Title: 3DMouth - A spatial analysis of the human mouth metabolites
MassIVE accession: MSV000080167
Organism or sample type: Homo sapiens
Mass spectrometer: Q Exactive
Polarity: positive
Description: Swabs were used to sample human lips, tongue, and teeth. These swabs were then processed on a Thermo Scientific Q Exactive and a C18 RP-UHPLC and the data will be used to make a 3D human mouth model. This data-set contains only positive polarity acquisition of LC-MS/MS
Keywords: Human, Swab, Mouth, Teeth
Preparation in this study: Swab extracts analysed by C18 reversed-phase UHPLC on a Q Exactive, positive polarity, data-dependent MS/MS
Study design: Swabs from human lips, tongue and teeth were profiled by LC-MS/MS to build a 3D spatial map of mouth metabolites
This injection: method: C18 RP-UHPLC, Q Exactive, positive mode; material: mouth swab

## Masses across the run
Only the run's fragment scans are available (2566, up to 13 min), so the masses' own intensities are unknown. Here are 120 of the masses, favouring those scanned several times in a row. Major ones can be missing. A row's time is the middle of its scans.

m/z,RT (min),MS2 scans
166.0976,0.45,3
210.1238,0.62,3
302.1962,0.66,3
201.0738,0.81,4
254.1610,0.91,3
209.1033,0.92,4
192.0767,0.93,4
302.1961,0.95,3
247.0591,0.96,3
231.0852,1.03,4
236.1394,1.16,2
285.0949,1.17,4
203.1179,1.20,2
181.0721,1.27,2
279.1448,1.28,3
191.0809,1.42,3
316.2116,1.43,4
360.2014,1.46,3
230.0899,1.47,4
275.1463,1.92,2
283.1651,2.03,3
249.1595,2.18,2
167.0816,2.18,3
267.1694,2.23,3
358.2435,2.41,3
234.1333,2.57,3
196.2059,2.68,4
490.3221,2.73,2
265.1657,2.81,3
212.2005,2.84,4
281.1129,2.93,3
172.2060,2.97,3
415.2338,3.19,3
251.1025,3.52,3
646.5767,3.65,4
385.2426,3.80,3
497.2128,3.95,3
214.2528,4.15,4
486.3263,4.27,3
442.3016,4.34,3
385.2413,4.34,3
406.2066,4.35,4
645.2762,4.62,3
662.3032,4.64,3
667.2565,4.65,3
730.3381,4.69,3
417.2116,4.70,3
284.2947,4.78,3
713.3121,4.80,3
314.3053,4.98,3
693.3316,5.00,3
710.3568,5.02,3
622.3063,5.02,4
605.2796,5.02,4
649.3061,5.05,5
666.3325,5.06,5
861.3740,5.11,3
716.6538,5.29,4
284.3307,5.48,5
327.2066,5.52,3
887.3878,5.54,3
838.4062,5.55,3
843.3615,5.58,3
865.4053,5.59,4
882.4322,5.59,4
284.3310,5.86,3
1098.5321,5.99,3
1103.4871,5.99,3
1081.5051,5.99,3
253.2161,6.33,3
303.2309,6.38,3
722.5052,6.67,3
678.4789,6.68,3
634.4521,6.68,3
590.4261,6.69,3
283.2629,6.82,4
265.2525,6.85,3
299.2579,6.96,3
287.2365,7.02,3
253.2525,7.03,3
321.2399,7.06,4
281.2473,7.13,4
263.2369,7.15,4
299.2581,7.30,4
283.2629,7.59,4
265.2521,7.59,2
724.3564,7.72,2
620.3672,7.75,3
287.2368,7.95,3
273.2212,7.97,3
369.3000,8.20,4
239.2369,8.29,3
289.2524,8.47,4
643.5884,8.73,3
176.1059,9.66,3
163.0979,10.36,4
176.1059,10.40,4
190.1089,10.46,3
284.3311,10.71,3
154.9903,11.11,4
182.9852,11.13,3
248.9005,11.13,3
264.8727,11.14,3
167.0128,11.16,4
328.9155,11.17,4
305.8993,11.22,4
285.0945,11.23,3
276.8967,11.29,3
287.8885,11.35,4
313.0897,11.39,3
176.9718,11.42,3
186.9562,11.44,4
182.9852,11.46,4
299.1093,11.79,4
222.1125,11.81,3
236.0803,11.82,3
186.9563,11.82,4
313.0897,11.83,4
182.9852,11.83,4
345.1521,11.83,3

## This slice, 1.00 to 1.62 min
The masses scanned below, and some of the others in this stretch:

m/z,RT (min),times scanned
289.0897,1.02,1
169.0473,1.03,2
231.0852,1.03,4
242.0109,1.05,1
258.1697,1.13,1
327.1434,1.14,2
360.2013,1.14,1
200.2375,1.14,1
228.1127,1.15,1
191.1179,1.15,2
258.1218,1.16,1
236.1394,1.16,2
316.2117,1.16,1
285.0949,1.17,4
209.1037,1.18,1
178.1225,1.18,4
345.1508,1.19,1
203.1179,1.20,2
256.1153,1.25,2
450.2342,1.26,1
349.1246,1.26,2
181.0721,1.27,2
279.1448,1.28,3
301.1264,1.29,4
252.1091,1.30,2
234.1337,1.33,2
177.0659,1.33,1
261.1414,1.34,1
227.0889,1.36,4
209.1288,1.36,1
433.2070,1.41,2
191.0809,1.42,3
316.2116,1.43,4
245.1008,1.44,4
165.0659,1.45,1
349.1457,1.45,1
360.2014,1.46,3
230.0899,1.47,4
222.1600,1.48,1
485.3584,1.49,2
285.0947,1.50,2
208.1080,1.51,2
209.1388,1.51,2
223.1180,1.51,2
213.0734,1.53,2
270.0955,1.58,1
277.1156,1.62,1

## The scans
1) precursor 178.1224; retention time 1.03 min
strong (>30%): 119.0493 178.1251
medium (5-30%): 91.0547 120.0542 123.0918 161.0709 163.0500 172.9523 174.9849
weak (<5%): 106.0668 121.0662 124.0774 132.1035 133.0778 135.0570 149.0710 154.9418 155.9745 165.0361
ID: Losses from the precursor: C3H9N to 119.0493. Low-mass fragments fit 123.0918 C7H11N2+, 91.0547 C7H7+. Often a marker: 91.0547 (benzyl or tropylium); isomers are possible.

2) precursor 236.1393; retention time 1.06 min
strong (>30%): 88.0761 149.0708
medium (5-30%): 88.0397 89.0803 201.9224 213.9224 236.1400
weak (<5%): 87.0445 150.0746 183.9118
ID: Ion C12H18N3O2+, likely [M+H]+ of C12H17N3O2; structure open.
Possible structures for C12H17N3O2 [M+H]+ (probability):
- N-(3-amino-4-methylphenyl)morpholine-4-carboxamide, Cc1ccc(NC(=O)N2CCOCC2)cc1N, p=0.23
- N-(5-amino-2-methylphenyl)morpholine-4-carboxamide, Cc1ccc(N)cc1NC(=O)N1CCOCC1, p=0.05
- none of these, p=0.72
Peak assignments:
- 236.1400 precursor
- 149.0708 C8H9N2O+ loss of C4H9NO
- 88.0761 C4H10NO+
- 88.0397 C3H6NO2+
- 87.0445 C4H7O2+

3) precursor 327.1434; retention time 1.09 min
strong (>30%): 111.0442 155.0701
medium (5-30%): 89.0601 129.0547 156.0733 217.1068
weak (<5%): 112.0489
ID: Tentative composition C16H23O7+.
Peak assignments:
- 217.1068 C10H17O5+
- 129.0547 C6H9O3+
- 111.0442 C6H7O2+
- 89.0601 C4H9O2+

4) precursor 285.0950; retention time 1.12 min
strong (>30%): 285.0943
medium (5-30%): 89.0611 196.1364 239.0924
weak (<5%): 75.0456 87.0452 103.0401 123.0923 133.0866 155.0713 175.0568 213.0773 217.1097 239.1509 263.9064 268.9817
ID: Tentative composition C11H18NaO7+. Another ion of the same compound would help confirm this.

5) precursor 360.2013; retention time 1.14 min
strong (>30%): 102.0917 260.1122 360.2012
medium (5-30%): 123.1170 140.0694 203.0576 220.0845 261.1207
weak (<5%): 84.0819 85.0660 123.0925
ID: Ion C17H30NO7+, likely [M+H]+ of C17H29NO7; structure open. This scan alone may not settle the call.
Possible structures for C17H29NO7 [M+H]+ (probability):
- CC1(C)CC(OC(=O)CC(CC(=O)O)C(=O)O)CC(C)(C)N1CCO (in silico), p=0.11
- none of these, p=0.89
Peak assignments:
- 360.2012 precursor
- 260.1122 C11H18NO6+
- 123.1170 C9H15+
- 102.0917 C5H12NO+
- 84.0819 C5H10N+

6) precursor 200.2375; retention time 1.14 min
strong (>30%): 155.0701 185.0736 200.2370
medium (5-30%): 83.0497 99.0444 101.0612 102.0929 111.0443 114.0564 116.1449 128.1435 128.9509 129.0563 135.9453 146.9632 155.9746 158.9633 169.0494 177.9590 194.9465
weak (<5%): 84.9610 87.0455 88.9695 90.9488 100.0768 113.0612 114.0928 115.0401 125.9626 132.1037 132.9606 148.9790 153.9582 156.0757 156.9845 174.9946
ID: Tentative composition C13H30N+. Some main peaks are unassigned, so the spectrum may be mixed.

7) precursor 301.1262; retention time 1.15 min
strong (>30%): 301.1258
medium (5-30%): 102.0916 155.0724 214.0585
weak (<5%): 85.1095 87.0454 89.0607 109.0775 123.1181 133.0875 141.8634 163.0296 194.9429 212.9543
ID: Ion C13H18N4NaO3+, likely [M+Na]+ of C13H18N4O3; structure open. Another ion of the same compound would help confirm this.
Peak assignments:
- 301.1258 precursor
- 214.0585 C9H9N3NaO2+ loss of C4H9NO
- 102.0916 C5H12NO+

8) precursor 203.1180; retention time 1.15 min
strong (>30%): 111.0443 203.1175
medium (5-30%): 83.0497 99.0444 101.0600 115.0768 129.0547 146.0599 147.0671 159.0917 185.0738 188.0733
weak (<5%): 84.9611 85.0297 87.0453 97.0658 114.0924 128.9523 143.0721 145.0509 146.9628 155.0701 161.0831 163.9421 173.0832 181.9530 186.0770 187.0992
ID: Tentative composition C12H15N2O+. This scan alone may not settle the call.

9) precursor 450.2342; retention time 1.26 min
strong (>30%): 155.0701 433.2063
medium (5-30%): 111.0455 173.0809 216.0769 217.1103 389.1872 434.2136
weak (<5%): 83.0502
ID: Composition C20H36NO10+; not identified further. Class: Carboxylic acids and derivatives.
Peak assignments:
- 434.2136 C20H34O10+•
- 433.2063 C20H33O10+ loss of NH3
- 217.1103 C13H15NO2+•
- 173.0809 C8H13O4+
- 83.0502 C5H7O+

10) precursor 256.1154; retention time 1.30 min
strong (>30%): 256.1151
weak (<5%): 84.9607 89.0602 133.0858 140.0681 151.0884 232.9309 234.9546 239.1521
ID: Composition C10H19NNaO5+; not identified further. Another ion of the same compound would help confirm this.
Peak assignments:
- 256.1151 precursor
- 140.0681 C5H11NNaO2+
- 133.0858 C6H13O3+
- 89.0602 C4H9O2+

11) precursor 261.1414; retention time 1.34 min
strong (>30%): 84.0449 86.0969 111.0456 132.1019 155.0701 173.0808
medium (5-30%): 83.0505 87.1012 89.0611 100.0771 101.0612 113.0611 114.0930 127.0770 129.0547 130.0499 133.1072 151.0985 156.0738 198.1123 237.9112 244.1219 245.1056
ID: Low-mass fragments fit 86.0969 C5H12N+. Often a marker: 86.0969 (leucine or isoleucine immonium); isomers are possible.

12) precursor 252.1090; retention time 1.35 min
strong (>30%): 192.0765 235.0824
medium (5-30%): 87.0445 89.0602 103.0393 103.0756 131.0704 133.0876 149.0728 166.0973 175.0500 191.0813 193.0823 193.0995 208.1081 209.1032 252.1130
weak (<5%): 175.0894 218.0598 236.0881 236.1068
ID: Ion C10H14N5O3+, likely [M+H]+ of C10H13N5O3; structure open.
Peak assignments:
- 235.0824 C10H11N4O3+ loss of NH3
- 209.1032 C9H13N4O2+ loss of HNCO
- 192.0765 C9H10N3O2+ loss of CH4N2O
- 175.0500 C9H7N2O2+ loss of CH7N3O
- 166.0973 C8H12N3O+ loss of C2H2N2O2
- 131.0704 C6H11O3+
- 103.0756 C5H11O2+
- 103.0393 C4H7O3+
- 89.0602 C4H9O2+
- 87.0445 C4H7O2+

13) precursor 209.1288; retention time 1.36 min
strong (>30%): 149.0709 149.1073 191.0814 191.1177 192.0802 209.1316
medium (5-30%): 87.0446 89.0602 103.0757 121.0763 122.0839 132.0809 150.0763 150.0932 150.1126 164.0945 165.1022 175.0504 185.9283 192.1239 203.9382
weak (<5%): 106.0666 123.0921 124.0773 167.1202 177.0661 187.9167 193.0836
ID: Losses from the precursor: H2O to 191.1177, C2H4O2 to 149.1073. Low-mass fragments fit 149.1073 C9H13N2+, 132.0809 C9H10N+, 121.0763 C7H9N2+, 103.0757 C5H11O2+, 89.0602 C4H9O2+, 87.0446 C4H7O2+.

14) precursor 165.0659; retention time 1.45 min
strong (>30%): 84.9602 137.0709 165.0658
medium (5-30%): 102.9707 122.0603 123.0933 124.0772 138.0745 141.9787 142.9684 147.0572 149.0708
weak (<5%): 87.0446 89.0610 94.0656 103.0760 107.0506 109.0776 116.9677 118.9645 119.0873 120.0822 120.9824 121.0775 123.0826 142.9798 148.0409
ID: Tentative composition C8H9N2O2+.

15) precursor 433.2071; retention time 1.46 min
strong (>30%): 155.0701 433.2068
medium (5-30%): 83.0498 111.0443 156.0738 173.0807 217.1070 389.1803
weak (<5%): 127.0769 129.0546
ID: Tentatively 1,4,7,14,17,20-hexaoxacyclohexacosane-8,13,21,26-tetrone, O=C1CCCCC(=O)OCCOCCOC(=O)CCCCC(=O)OCCOCCO1 (C20H32O10, [M+H]+). Class: Carboxylic acids and derivatives.
Possible structures for C20H32O10 [M+H]+ (probability):
- 1,4,7,14,17,20-hexaoxacyclohexacosane-8,13,21,26-tetrone, O=C1CCCCC(=O)OCCOCCOC(=O)CCCCC(=O)OCCOCCO1, p=0.67
- none of these, p=0.33
Peak assignments:
- 433.2068 precursor
- 389.1803 C18H29O9+ loss of C2H4O
- 217.1070 C10H17O5+
- 173.0807 C8H13O4+
- 129.0546 C6H9O3+
- 111.0443 C6H7O2+
- 83.0498 C5H7O+

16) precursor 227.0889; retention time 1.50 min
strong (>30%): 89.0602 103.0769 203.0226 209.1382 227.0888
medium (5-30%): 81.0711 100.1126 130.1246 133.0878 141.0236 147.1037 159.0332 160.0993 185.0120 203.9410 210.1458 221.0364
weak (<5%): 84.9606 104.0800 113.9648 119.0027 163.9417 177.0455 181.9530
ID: Reads as inorganic or metal-containing ion. This scan alone may not settle the call.

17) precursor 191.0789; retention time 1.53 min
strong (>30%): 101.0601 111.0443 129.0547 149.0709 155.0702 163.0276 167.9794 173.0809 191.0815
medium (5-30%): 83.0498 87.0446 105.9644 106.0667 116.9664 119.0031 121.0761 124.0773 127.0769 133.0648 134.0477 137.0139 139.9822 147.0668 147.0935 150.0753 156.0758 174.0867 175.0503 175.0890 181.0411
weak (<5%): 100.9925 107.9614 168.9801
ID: Low-mass fragments fit 121.0761 C7H9N2+, 111.0443 C6H7O2+, 101.0601 C5H9O2+, 87.0446 C4H7O2+, 83.0498 C5H7O+.

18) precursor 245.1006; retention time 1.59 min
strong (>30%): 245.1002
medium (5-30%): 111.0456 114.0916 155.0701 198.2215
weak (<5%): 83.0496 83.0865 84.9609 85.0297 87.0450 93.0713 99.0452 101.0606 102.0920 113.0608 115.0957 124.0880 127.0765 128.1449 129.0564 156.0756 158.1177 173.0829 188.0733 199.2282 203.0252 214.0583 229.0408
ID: Tentative composition C10H14N4NaO2+. This scan alone may not settle the call.
Peak assignments:
- 245.1002 precursor
- 214.0583 C9H9N3NaO2+ loss of CH5N
- 173.0829 C9H9N4+
- 127.0765 C7H11O2+
- 124.0880 C6H10N3+
- 114.0916 C6H12NO+
- 113.0608 C6H9O2+
- 102.0920 C5H12NO+
- 101.0606 C5H9O2+
- 99.0452 C5H7O2+
- 87.0450 C4H7O2+
- 83.0865 C6H11+
- 83.0496 C5H7O+

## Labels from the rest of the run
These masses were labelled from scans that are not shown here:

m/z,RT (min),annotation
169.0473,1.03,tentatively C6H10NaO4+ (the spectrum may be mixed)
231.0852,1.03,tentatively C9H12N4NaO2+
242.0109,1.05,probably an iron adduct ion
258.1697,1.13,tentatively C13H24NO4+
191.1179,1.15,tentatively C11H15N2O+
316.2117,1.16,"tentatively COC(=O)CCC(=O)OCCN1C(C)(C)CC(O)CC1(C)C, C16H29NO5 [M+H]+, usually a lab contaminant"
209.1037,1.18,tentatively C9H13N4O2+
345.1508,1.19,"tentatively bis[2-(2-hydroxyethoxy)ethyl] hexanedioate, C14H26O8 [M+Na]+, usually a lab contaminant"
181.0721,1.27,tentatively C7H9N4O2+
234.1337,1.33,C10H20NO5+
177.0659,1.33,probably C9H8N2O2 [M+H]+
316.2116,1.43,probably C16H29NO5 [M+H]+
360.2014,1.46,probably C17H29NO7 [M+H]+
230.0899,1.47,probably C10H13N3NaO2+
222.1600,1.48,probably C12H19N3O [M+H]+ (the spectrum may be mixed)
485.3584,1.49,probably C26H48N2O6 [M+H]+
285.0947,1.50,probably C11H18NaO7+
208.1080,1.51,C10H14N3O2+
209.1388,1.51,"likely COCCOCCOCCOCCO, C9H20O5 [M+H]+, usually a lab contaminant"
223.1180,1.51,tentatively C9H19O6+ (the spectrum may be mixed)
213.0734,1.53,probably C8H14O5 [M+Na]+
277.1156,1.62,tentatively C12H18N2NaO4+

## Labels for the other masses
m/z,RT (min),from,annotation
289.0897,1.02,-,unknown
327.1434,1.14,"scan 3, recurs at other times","tentatively C16H23O7+ (perhaps background, or a peak's tail)"
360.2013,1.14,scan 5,probably C17H29NO7 [M+H]+
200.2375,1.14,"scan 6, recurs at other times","tentatively C13H30N+ (the spectrum may be mixed) (perhaps background, or a peak's tail)"
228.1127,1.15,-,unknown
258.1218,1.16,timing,probably [M+Na]+ of the molecule that gives 236.1394 (C12H17N3O2)
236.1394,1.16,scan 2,probably C12H17N3O2 [M+H]+
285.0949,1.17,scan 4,tentatively C11H18NaO7+
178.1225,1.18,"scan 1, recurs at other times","unknown (perhaps background, or a peak's tail)"
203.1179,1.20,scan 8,tentatively C12H15N2O+
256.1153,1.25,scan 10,probably C10H19NNaO5+
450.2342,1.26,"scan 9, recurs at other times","C20H36NO10+ (perhaps background, or a peak's tail)"
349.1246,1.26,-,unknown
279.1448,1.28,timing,probably [M+H]+ of the molecule that gives 301.1264 (C13H18N4O3)
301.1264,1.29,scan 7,probably C13H18N4O3 [M+Na]+
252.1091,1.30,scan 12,probably C10H13N5O3 [M+H]+
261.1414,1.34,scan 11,unknown
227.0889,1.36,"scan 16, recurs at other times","probably an inorganic or metal-containing ion (perhaps background, or a peak's tail)"
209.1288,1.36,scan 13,unknown
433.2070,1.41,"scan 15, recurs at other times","tentatively 1,4,7,14,17,20-hexaoxacyclohexacosane-8,13,21,26-tetrone, C20H32O10 [M+H]+, usually a lab contaminant (perhaps background, or a peak's tail)"
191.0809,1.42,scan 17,unknown
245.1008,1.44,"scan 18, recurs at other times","tentatively C10H14N4NaO2+ (perhaps background, or a peak's tail)"
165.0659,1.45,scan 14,tentatively C8H9N2O2+
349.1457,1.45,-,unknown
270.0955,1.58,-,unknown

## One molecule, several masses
- At 1.16 min, 2 masses probably come from one molecule, C12H17N3O2: 236.1394 [M+H]+ and 258.1218 [M+Na]+.
- At 1.29 min, 2 masses probably come from one molecule, C13H18N4O3: 301.1264 [M+Na]+ and 279.1448 [M+H]+.